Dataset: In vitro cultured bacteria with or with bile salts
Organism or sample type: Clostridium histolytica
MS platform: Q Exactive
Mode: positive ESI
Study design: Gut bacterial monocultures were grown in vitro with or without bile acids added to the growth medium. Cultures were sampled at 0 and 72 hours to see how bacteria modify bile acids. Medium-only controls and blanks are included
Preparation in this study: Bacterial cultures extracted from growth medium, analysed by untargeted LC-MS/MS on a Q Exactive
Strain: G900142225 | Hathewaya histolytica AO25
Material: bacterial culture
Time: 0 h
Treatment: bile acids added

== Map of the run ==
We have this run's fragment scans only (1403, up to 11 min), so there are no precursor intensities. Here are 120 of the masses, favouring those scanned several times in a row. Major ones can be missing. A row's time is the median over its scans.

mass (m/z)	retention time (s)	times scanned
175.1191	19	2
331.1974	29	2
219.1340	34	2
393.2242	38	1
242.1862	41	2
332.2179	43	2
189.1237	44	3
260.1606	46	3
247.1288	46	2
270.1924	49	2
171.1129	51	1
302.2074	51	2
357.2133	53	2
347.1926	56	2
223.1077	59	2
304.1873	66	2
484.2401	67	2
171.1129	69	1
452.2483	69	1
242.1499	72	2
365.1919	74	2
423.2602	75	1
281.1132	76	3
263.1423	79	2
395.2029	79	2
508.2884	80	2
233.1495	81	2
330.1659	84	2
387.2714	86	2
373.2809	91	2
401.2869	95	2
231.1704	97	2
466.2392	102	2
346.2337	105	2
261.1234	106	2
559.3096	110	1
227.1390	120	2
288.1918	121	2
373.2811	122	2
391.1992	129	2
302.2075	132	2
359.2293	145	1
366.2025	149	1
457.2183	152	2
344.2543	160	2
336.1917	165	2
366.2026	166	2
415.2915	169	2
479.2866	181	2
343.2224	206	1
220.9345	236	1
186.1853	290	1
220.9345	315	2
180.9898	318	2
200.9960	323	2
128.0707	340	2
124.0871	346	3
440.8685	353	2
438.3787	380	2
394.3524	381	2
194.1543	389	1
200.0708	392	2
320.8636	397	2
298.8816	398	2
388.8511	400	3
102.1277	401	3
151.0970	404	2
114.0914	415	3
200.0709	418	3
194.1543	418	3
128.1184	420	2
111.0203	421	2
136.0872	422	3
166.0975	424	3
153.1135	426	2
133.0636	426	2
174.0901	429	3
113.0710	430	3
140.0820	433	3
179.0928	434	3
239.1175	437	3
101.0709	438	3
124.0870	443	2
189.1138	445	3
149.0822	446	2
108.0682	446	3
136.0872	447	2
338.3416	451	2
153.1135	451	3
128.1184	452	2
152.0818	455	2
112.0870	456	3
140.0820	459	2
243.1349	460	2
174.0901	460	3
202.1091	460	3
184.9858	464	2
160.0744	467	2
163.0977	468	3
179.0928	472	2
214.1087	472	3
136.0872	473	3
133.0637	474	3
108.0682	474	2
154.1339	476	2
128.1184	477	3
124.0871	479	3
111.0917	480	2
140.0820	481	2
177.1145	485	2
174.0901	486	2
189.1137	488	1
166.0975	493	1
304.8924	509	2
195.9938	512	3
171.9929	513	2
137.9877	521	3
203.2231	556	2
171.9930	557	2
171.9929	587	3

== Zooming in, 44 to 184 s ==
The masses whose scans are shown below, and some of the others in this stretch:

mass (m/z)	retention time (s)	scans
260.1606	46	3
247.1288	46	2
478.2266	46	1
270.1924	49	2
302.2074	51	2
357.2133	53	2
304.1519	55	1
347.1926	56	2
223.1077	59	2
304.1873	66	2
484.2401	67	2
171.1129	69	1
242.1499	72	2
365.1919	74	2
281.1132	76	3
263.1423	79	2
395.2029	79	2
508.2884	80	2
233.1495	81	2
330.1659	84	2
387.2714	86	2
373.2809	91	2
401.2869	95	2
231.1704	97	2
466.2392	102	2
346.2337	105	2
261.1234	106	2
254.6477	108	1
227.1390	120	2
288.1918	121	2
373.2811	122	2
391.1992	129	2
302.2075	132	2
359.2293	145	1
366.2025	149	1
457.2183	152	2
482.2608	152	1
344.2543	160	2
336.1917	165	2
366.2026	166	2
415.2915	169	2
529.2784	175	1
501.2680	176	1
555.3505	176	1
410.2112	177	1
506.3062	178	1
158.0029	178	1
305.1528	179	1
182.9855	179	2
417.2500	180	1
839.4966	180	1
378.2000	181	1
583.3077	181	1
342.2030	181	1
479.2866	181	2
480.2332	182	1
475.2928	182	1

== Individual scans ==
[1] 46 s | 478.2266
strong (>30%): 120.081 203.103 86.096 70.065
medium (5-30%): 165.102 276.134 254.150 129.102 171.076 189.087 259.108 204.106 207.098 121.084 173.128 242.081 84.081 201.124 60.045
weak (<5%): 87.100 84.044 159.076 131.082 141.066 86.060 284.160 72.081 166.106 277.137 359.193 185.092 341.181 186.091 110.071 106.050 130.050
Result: Low-mass fragments fit 173.128 C8H17N2O2+, 171.076 C7H11N2O3+, 165.102 C9H13N2O+, 129.102 C6H13N2O+, 120.081 C8H10N+, 86.096 C5H12N+, 84.081 C5H10N+, 70.065 C4H8N+, 60.045 C2H6NO+. Possible markers: 120.081 (phenylalanine immonium), 86.096 (leucine or isoleucine immonium), 70.065 (proline immonium). No formula scored well. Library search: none.

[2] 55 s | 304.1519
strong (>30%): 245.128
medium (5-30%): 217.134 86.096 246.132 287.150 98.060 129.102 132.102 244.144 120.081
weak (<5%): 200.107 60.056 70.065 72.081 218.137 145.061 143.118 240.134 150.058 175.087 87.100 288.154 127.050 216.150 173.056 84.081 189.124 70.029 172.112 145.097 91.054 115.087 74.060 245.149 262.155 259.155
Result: Low-mass fragments fit 132.102 C6H14NO2+, 129.102 C6H13N2O+, 120.081 C8H10N+, 98.060 C5H8NO+, 86.096 C5H12N+. Possible markers: 86.096 (leucine or isoleucine immonium). No formula scored well. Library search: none.

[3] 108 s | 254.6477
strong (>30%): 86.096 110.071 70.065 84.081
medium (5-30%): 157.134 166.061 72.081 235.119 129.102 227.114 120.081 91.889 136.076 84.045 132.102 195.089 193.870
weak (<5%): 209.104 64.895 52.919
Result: No formula scored well. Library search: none.

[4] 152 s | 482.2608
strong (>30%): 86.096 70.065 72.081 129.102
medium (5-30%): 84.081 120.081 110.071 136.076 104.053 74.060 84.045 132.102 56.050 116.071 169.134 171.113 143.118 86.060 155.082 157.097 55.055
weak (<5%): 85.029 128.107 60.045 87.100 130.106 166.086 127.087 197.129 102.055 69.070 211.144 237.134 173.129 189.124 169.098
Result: Tentative composition C22H36N5O7+. Another ion of the same compound would help confirm this.
Peak assignments: 211.144: C11H19N2O2+; 197.129: C10H17N2O2+; 171.113: C8H15N2O2+; 169.134: C9H17N2O+; 166.086: C9H12NO2+; 157.097: C7H13N2O2+; 155.082: C7H11N2O2+; 143.118: C7H15N2O+; 136.076: C8H10NO+; 132.102: C6H14NO2+; 129.102: C6H13N2O+; 128.107: C7H14NO+; 127.087: C6H11N2O+; 120.081: C8H10N+; 116.071: C5H10NO2+; 110.071: C5H8N3+; 102.055: C4H8NO2+; 86.096: C5H12N+; 86.060: C4H8NO+; 85.029: C4H5O2+; 84.081: C5H10N+; 84.045: C4H6NO+; 74.060: C3H8NO+; 72.081: C4H10N+; 70.065: C4H8N+; 69.070: C5H9+; 60.045: C2H6NO+; 56.050: C3H6N+; 55.055: C4H7+

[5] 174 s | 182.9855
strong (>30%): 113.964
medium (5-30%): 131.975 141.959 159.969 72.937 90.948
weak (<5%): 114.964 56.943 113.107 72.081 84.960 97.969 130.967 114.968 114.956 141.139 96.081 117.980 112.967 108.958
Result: Likely inorganic or metal-containing ion.

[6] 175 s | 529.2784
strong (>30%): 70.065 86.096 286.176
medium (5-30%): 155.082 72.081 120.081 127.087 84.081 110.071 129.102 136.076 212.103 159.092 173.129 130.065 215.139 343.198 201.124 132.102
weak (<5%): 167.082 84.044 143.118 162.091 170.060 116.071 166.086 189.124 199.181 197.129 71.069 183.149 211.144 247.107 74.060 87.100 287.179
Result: Ion C23H41N6O6S+, likely [M+H]+ of C23H40N6O6S; structure open. A better scan would help confirm this.
Candidates for C23H40N6O6S [M+H]+, with the chance of each: CSCCC(NC(=O)C1CCCN1C(=O)C(CCCCN)NC(=O)CNC(=O)C1CCCN1)C(=O)O (in silico) 0.12; none of these 0.88
Peak assignments: 343.198: C15H27N4O5+ (loss of C8H14N2OS); 286.176: C13H24N3O4+; 247.107: C13H15N2O3+; 215.139: C10H19N2O3+; 212.103: C9H14N3O3+; 211.144: C11H19N2O2+; 201.124: C9H17N2O3+; 199.181: C11H23N2O+; 197.129: C10H17N2O2+; 189.124: C8H17N2O3+; 183.149: C10H19N2O+; 173.129: C8H17N2O2+; 167.082: C8H11N2O2+; 166.086: C9H12NO2+; 162.091: C10H12NO+; 159.092: C10H11N2+; 155.082: C7H11N2O2+; 143.118: C7H15N2O+; 136.076: C8H10NO+; 132.102: C6H14NO2+; 130.065: C9H8N+; 129.102: C6H13N2O+; 127.087: C6H11N2O+; 120.081: C8H10N+; 116.071: C5H10NO2+; 110.071: C5H8N3+; 86.096: C5H12N+; 84.081: C5H10N+; 84.044: C4H6NO+; 72.081: C4H10N+; 70.065: C4H8N+

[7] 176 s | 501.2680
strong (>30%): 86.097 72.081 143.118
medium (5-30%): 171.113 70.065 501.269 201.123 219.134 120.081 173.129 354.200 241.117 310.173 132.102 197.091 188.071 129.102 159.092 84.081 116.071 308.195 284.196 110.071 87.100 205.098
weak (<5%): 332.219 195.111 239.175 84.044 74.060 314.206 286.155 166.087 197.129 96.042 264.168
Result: Ion C24H38N4NaO6+, likely [M+Na]+ of C24H38N4O6; structure open. Another ion of the same compound would help confirm this.
Peak assignments: 501.269: C24H38N4NaO6+ (precursor); 354.200: C15H29N3NaO5+ (loss of C9H9NO); 308.195: C14H27N3NaO3+ (loss of C10H11NO3); 284.196: C14H26N3O3+; 241.117: C9H18N2NaO4+; 219.134: C9H19N2O4+; 201.123: C9H17N2O3+; 188.071: C11H10NO2+; 173.129: C8H17N2O2+; 171.113: C8H15N2O2+; 159.092: C10H11N2+; 143.118: C7H15N2O+; 132.102: C6H14NO2+; 129.102: C6H13N2O+; 120.081: C8H10N+; 116.071: C5H10NO2+; 110.071: C5H8N3+; 86.097: C5H12N+; 84.081: C5H10N+; 72.081: C4H10N+; 70.065: C4H8N+

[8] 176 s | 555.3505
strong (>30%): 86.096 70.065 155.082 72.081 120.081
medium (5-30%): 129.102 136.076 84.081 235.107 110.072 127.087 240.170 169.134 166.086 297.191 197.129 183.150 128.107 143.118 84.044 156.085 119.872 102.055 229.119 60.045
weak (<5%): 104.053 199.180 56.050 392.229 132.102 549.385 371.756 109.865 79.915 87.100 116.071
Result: Ion C26H47N6O7+, likely [M+H]+ of C26H46N6O7; structure open.
Peak assignments: 392.229: C19H30N5O4+ (loss of C7H17NO3); 240.170: C12H22N3O2+; 235.107: C12H15N2O3+; 229.119: C10H17N2O4+; 199.180: C11H23N2O+; 197.129: C10H17N2O2+; 183.150: C10H19N2O+; 169.134: C9H17N2O+; 166.086: C9H12NO2+; 155.082: C7H11N2O2+; 143.118: C7H15N2O+; 136.076: C8H10NO+; 132.102: C6H14NO2+; 129.102: C6H13N2O+; 128.107: C7H14NO+; 127.087: C6H11N2O+; 120.081: C8H10N+; 116.071: C5H10NO2+; 110.072: C5H8N3+; 102.055: C4H8NO2+; 86.096: C5H12N+; 84.081: C5H10N+; 84.044: C4H6NO+; 72.081: C4H10N+; 70.065: C4H8N+; 60.045: C2H6NO+; 56.050: C3H6N+

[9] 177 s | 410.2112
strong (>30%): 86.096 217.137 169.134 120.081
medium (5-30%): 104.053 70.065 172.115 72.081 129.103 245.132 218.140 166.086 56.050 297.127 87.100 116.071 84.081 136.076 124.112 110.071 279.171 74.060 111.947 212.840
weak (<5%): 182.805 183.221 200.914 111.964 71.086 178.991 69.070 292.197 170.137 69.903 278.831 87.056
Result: Tentatively Ile-Met-Phe, CCC(C)C(N)C(=O)NC(CCSC)C(=O)NC(Cc1ccccc1)C(=O)O or a related isomer (C20H31N3O4S, [M+H]+). Class: Polypeptides.
Candidates for C20H31N3O4S [M+H]+, with the chance of each: Ile-Met-Phe, CCC(C)C(N)C(=O)NC(CCSC)C(=O)NC(Cc1ccccc1)C(=O)O 0.12; Leu-Met-Phe, CSCCC(NC(=O)C(N)CC(C)C)C(=O)NC(Cc1ccccc1)C(=O)O 0.07; none of these 0.81
Peak assignments: 297.127: C14H21N2O3S+ (loss of C6H11NO); 279.171: C15H23N2O3+ (loss of C5H9NOS); 217.137: C10H21N2OS+ (loss of C10H11NO3); 172.115: C9H18NS+; 169.134: C9H17N2O+; 166.086: C9H12NO2+; 136.076: C8H10NO+; 129.103: C6H13N2O+; 124.112: C8H14N+; 120.081: C8H10N+; 116.071: C5H10NO2+; 110.071: C5H8N3+; 104.053: C4H10NS+; 87.056: C3H7N2O+; 86.096: C5H12N+; 84.081: C5H10N+; 74.060: C3H8NO+; 72.081: C4H10N+; 71.086: C5H11+; 70.065: C4H8N+; 69.070: C5H9+; 56.050: C3H6N+

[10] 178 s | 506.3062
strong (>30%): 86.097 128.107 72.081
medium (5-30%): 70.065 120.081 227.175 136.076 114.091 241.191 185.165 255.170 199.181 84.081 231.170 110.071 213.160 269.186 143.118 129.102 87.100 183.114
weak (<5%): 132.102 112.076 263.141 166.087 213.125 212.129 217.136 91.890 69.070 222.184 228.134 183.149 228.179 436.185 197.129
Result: Tentative composition C26H41N4O6+. The selected precursor is its M+1 isotope peak.

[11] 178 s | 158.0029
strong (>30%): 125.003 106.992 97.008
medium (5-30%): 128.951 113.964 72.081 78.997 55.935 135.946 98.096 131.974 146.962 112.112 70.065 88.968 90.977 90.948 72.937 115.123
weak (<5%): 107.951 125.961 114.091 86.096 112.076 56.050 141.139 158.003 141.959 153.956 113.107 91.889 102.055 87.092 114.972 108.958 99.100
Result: No formula scored well. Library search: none.

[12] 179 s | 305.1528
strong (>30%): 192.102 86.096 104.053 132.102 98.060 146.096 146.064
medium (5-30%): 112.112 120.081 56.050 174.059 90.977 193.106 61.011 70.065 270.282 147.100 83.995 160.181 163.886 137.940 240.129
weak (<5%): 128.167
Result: Tentatively N-acetyl-methionyl-leucine, CSCCC(NC(C)=O)C(=O)NC(CC(C)C)C(=O)O or a related isomer (C13H24N2O4S, [M+H]+). Class: Carboxylic acids and derivatives.
Candidates for C13H24N2O4S [M+H]+, with the chance of each: N-acetyl-methionyl-leucine, CSCCC(NC(C)=O)C(=O)NC(CC(C)C)C(=O)O 0.30; N-acetyl-methionyl-isoleucine, CCC(C)C(NC(=O)C(CCSC)NC(C)=O)C(=O)O 0.16; none of these 0.54
Peak assignments: 192.102: C11H14NO2+; 174.059: C7H12NO2S+ (loss of C6H13NO2); 146.096: C10H12N+; 146.064: C6H12NOS+ (loss of C7H13NO3); 132.102: C6H14NO2+ (loss of C7H11NO2S); 120.081: C8H10N+; 112.112: C7H14N+ (loss of C6H11NO4S); 104.053: C4H10NS+; 98.060: C5H8NO+; 86.096: C5H12N+; 70.065: C4H8N+; 61.011: C2H5S+; 56.050: C3H6N+

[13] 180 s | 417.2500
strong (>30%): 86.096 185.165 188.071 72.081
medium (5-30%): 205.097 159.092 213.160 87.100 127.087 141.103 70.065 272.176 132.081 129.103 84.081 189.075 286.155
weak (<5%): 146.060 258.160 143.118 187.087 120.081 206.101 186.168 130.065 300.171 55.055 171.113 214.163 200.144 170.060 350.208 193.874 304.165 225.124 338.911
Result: Tentatively CC(C)CC(NC(=O)C(N)C(C)C)C(=O)NC(Cc1c[nH]c2ccccc12)C(=O)O or a related isomer (C22H32N4O4, [M+H]+). Class: Polypeptides.
Candidates for C22H32N4O4 [M+H]+, with the chance of each: CC(C)CC(NC(=O)C(N)C(C)C)C(=O)NC(Cc1c[nH]c2ccccc12)C(=O)O 0.14; CCC(C)C(NC(=O)C(N)C(C)C)C(=O)NC(Cc1c[nH]c2ccccc12)C(=O)O 0.05; none of these 0.81
Peak assignments: 286.155: C16H20N3O2+ (loss of C6H13NO2); 272.176: C16H22N3O+ (loss of C6H11NO3); 258.160: C15H20N3O+ (loss of C7H13NO3); 213.160: C11H21N2O2+; 205.097: C11H13N2O2+; 188.071: C11H10NO2+; 187.087: C11H11N2O+; 185.165: C10H21N2O+; 159.092: C10H11N2+; 146.060: C9H8NO+; 143.118: C7H15N2O+; 141.103: C7H13N2O+; 132.081: C9H10N+; 129.103: C6H13N2O+; 127.087: C6H11N2O+; 120.081: C8H10N+; 86.096: C5H12N+; 84.081: C5H10N+; 72.081: C4H10N+; 70.065: C4H8N+

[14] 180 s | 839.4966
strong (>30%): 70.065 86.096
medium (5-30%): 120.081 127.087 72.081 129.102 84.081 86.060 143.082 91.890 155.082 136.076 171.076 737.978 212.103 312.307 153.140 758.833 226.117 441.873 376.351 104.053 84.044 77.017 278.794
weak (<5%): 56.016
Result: Low-mass fragments fit 171.076 C7H11N2O3+, 155.082 C7H11N2O2+, 143.082 C6H11N2O2+, 136.076 C8H10NO+, 129.102 C6H13N2O+, 127.087 C6H11N2O+, 120.081 C8H10N+, 86.096 C5H12N+, 86.060 C4H8NO+, 84.081 C5H10N+, 84.044 C4H6NO+, 72.081 C4H10N+, 70.065 C4H8N+. Possible markers: 120.081 (phenylalanine immonium), 86.096 (leucine or isoleucine immonium), 70.065 (proline immonium). No formula scored well. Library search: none.

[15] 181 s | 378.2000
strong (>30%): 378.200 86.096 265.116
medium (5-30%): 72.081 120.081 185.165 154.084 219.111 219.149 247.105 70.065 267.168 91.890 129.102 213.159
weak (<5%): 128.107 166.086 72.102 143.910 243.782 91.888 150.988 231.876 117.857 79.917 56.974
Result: Ion C17H29N3NaO5+, likely [M+Na]+ of C17H29N3O5; structure open.
Peak assignments: 378.200: C17H29N3NaO5+ (precursor); 267.168: C12H24N2NaO3+ (loss of C5H5NO2); 265.116: C11H18N2NaO4+ (loss of C6H11NO); 247.105: C11H16N2NaO3+ (loss of C6H13NO2); 219.149: C13H19N2O+ (loss of C4H10NNaO4); 219.111: C10H16N2NaO2+ (loss of C7H13NO3); 213.159: C11H21N2O2+ (loss of C6H8NNaO3); 185.165: C10H21N2O+ (loss of C7H8NNaO4); 166.086: C9H12NO2+; 154.084: C6H13NNaO2+; 129.102: C6H13N2O+; 128.107: C7H14NO+; 120.081: C8H10N+; 86.096: C5H12N+; 72.081: C4H10N+; 70.065: C4H8N+

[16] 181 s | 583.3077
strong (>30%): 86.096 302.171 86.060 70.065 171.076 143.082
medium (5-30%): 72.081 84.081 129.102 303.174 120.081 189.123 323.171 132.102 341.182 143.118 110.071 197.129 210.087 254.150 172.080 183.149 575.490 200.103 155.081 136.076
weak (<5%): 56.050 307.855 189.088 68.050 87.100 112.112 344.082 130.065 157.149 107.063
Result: Tentative composition C26H43N6O9+.
Peak assignments: 302.171: C13H24N3O5+; 254.150: C12H20N3O3+; 210.087: C9H12N3O3+; 200.103: C8H14N3O3+; 197.129: C10H17N2O2+; 189.123: C8H17N2O3+; 183.149: C10H19N2O+; 171.076: C7H11N2O3+; 155.081: C7H11N2O2+; 143.118: C7H15N2O+; 143.082: C6H11N2O2+; 136.076: C8H10NO+; 132.102: C6H14NO2+; 130.065: C9H8N+; 129.102: C6H13N2O+; 120.081: C8H10N+; 112.112: C7H14N+; 110.071: C5H8N3+; 86.096: C5H12N+; 86.060: C4H8NO+; 84.081: C5H10N+; 72.081: C4H10N+; 70.065: C4H8N+; 68.050: C4H6N+; 56.050: C3H6N+

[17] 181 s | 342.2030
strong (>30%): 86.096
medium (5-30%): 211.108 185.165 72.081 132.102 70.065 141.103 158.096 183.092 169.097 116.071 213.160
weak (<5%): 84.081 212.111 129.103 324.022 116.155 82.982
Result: Tentative composition C16H28N3O5+.
Peak assignments: 213.160: C11H21N2O2+ (loss of C5H7NO3); 211.108: C10H15N2O3+ (loss of C6H13NO2); 185.165: C10H21N2O+ (loss of C6H7NO4); 183.092: C12H11N2+; 169.097: C8H13N2O2+ (loss of C8H15NO3); 158.096: C11H12N+; 141.103: C7H13N2O+; 132.102: C6H14NO2+; 129.103: C6H13N2O+; 116.071: C5H10NO2+; 86.096: C5H12N+; 84.081: C5H10N+; 72.081: C4H10N+; 70.065: C4H8N+

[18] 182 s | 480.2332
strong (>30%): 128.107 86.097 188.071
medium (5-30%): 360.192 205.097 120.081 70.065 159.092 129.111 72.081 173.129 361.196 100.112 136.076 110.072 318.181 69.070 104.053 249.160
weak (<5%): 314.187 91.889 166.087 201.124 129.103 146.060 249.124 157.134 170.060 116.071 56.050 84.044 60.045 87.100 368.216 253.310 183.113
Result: Ion C23H34N3O8+, likely [M+H]+ of C23H33N3O8; structure open.
Peak assignments: 360.192: C19H26N3O4+ (loss of C4H8O4); 318.181: C17H24N3O3+ (loss of C6H10O5); 314.187: C18H24N3O2+ (loss of C5H10O6); 249.160: C14H21N2O2+; 205.097: C11H13N2O2+; 201.124: C9H17N2O3+; 188.071: C11H10NO2+; 173.129: C8H17N2O2+; 166.087: C9H12NO2+; 159.092: C10H11N2+; 146.060: C9H8NO+; 136.076: C8H10NO+; 129.103: C6H13N2O+; 128.107: C7H14NO+; 120.081: C8H10N+; 110.072: C5H8N3+; 100.112: C6H14N+; 86.097: C5H12N+; 72.081: C4H10N+; 70.065: C4H8N+; 69.070: C5H9+

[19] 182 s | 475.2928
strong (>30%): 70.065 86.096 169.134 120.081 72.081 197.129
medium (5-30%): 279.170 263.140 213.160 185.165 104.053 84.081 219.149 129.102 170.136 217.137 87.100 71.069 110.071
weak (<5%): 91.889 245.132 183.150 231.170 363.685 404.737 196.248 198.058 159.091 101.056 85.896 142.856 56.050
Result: Ion C25H39N4O5+, likely [M+H]+ of C25H38N4O5; structure open. A better scan would help confirm this.
Candidates for C25H38N4O5 [M+H]+, with the chance of each: CCC(C)C(NC(=O)C1CCCN1C(=O)C(Cc1ccccc1)NC(=O)C(N)C(C)C)C(=O)O (in silico) 0.11; CC(C)CC(NC(=O)C1CCCN1C(=O)C(Cc1ccccc1)NC(=O)C(N)C(C)C)C(=O)O (in silico) 0.04; none of these 0.85
Peak assignments: 279.170: C15H23N2O3+ (loss of C10H16N2O2); 263.140: C14H19N2O3+; 245.132: C19H17+; 231.170: C11H23N2O3+; 219.149: C13H19N2O+; 213.160: C11H21N2O2+; 197.129: C10H17N2O2+; 185.165: C10H21N2O+; 183.150: C10H19N2O+; 169.134: C9H17N2O+; 129.102: C6H13N2O+; 120.081: C8H10N+; 110.071: C5H8N3+; 86.096: C5H12N+; 84.081: C5H10N+; 72.081: C4H10N+; 70.065: C4H8N+

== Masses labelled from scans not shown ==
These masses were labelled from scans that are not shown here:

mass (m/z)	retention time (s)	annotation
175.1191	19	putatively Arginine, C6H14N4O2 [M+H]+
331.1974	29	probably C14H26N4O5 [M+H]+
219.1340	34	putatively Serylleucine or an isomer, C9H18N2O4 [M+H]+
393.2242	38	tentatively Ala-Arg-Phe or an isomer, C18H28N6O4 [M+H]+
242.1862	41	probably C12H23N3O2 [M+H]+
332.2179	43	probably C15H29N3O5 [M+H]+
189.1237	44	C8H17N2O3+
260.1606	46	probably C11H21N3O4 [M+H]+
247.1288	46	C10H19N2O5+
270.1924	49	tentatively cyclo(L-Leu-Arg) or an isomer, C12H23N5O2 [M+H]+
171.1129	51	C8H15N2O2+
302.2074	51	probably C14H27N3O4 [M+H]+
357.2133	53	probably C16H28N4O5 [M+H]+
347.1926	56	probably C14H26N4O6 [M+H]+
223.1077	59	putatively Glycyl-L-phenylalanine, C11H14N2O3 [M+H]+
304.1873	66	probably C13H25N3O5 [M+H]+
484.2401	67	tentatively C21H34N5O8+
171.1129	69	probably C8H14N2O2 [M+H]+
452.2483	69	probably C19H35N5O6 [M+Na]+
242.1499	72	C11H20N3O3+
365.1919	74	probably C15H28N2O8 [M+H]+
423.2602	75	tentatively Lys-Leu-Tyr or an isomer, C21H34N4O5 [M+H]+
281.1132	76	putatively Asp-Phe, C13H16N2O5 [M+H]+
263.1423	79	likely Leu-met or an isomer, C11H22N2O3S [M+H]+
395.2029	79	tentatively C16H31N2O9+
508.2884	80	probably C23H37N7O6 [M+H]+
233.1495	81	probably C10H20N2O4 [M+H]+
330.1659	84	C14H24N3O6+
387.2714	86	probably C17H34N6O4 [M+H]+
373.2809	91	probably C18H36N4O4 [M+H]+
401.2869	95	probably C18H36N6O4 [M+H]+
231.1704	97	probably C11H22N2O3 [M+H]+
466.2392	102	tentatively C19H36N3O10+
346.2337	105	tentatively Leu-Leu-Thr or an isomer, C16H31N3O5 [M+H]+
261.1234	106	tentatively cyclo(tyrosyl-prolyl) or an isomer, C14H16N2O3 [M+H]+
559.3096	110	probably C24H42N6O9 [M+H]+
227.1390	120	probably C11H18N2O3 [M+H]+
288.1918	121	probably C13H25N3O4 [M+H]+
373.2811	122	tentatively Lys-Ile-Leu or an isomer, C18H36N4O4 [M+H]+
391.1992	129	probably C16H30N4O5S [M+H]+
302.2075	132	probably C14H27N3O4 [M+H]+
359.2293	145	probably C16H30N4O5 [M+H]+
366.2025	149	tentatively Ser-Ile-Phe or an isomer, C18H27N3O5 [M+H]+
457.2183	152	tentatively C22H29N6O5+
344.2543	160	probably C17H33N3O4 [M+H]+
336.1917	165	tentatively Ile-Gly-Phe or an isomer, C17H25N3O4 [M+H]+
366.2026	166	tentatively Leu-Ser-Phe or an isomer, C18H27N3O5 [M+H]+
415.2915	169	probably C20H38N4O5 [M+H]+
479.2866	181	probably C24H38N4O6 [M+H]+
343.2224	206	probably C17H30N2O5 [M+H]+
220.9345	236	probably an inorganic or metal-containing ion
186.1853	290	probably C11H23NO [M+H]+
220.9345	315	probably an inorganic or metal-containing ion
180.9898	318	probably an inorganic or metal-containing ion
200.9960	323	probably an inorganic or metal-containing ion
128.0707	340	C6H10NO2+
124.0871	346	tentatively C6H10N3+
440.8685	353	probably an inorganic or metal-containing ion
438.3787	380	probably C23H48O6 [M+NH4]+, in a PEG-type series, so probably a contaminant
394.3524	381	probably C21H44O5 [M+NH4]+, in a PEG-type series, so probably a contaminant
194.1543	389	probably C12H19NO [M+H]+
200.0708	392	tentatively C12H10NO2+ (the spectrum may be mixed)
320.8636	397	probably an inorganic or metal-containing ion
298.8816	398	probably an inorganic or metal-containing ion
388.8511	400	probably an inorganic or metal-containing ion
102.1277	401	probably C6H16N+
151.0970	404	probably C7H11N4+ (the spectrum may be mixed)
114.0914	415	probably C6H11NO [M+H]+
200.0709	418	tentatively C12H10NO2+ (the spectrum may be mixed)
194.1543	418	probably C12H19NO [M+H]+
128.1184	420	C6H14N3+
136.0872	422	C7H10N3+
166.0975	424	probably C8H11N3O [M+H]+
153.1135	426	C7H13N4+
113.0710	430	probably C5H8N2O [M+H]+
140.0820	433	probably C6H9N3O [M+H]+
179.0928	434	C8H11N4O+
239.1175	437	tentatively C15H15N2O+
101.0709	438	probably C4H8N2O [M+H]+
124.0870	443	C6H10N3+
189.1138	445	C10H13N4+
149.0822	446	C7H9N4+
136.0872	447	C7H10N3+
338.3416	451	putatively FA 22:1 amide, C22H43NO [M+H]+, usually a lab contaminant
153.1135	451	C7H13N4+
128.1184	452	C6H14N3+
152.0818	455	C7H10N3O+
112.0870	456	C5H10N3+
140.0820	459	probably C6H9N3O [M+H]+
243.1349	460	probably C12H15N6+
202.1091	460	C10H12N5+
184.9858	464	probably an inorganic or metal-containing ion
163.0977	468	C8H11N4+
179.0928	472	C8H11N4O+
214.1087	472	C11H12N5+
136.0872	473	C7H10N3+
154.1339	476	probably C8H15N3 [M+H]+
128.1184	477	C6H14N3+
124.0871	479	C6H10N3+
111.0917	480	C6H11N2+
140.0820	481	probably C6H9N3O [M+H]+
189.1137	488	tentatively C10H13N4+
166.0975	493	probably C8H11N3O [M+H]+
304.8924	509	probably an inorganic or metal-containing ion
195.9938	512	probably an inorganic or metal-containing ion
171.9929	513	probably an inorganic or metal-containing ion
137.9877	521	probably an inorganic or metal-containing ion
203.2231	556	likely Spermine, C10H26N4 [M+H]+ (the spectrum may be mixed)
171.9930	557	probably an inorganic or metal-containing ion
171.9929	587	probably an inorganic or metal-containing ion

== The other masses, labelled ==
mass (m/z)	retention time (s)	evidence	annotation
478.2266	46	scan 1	no label
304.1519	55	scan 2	no label
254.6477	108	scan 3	no label
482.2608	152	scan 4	tentatively C22H36N5O7+
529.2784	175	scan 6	probably C23H40N6O6S [M+H]+
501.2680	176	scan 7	probably C24H38N4O6 [M+Na]+
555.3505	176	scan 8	probably C26H46N6O7 [M+H]+
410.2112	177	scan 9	tentatively Ile-Met-Phe or an isomer, C20H31N3O4S [M+H]+
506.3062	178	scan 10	perhaps an isotope peak of C26H41N4O6+
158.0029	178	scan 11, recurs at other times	no label (perhaps background, or a peak's tail)
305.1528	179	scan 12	tentatively N-acetyl-methionyl-leucine or an isomer, C13H24N2O4S [M+H]+
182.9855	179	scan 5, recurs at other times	probably an inorganic or metal-containing ion (perhaps background, or a peak's tail)
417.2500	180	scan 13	tentatively CC(C)CC(NC(=O)C(N)C(C)C)C(=O)NC(Cc1c[nH]c2ccccc12)C(=O)O or an isomer, C22H32N4O4 [M+H]+
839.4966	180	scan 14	no label
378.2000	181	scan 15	probably C17H29N3O5 [M+Na]+
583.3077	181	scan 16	tentatively C26H43N6O9+
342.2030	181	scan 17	tentatively C16H28N3O5+
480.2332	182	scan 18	probably C23H33N3O8 [M+H]+
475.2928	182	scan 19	probably C25H38N4O5 [M+H]+
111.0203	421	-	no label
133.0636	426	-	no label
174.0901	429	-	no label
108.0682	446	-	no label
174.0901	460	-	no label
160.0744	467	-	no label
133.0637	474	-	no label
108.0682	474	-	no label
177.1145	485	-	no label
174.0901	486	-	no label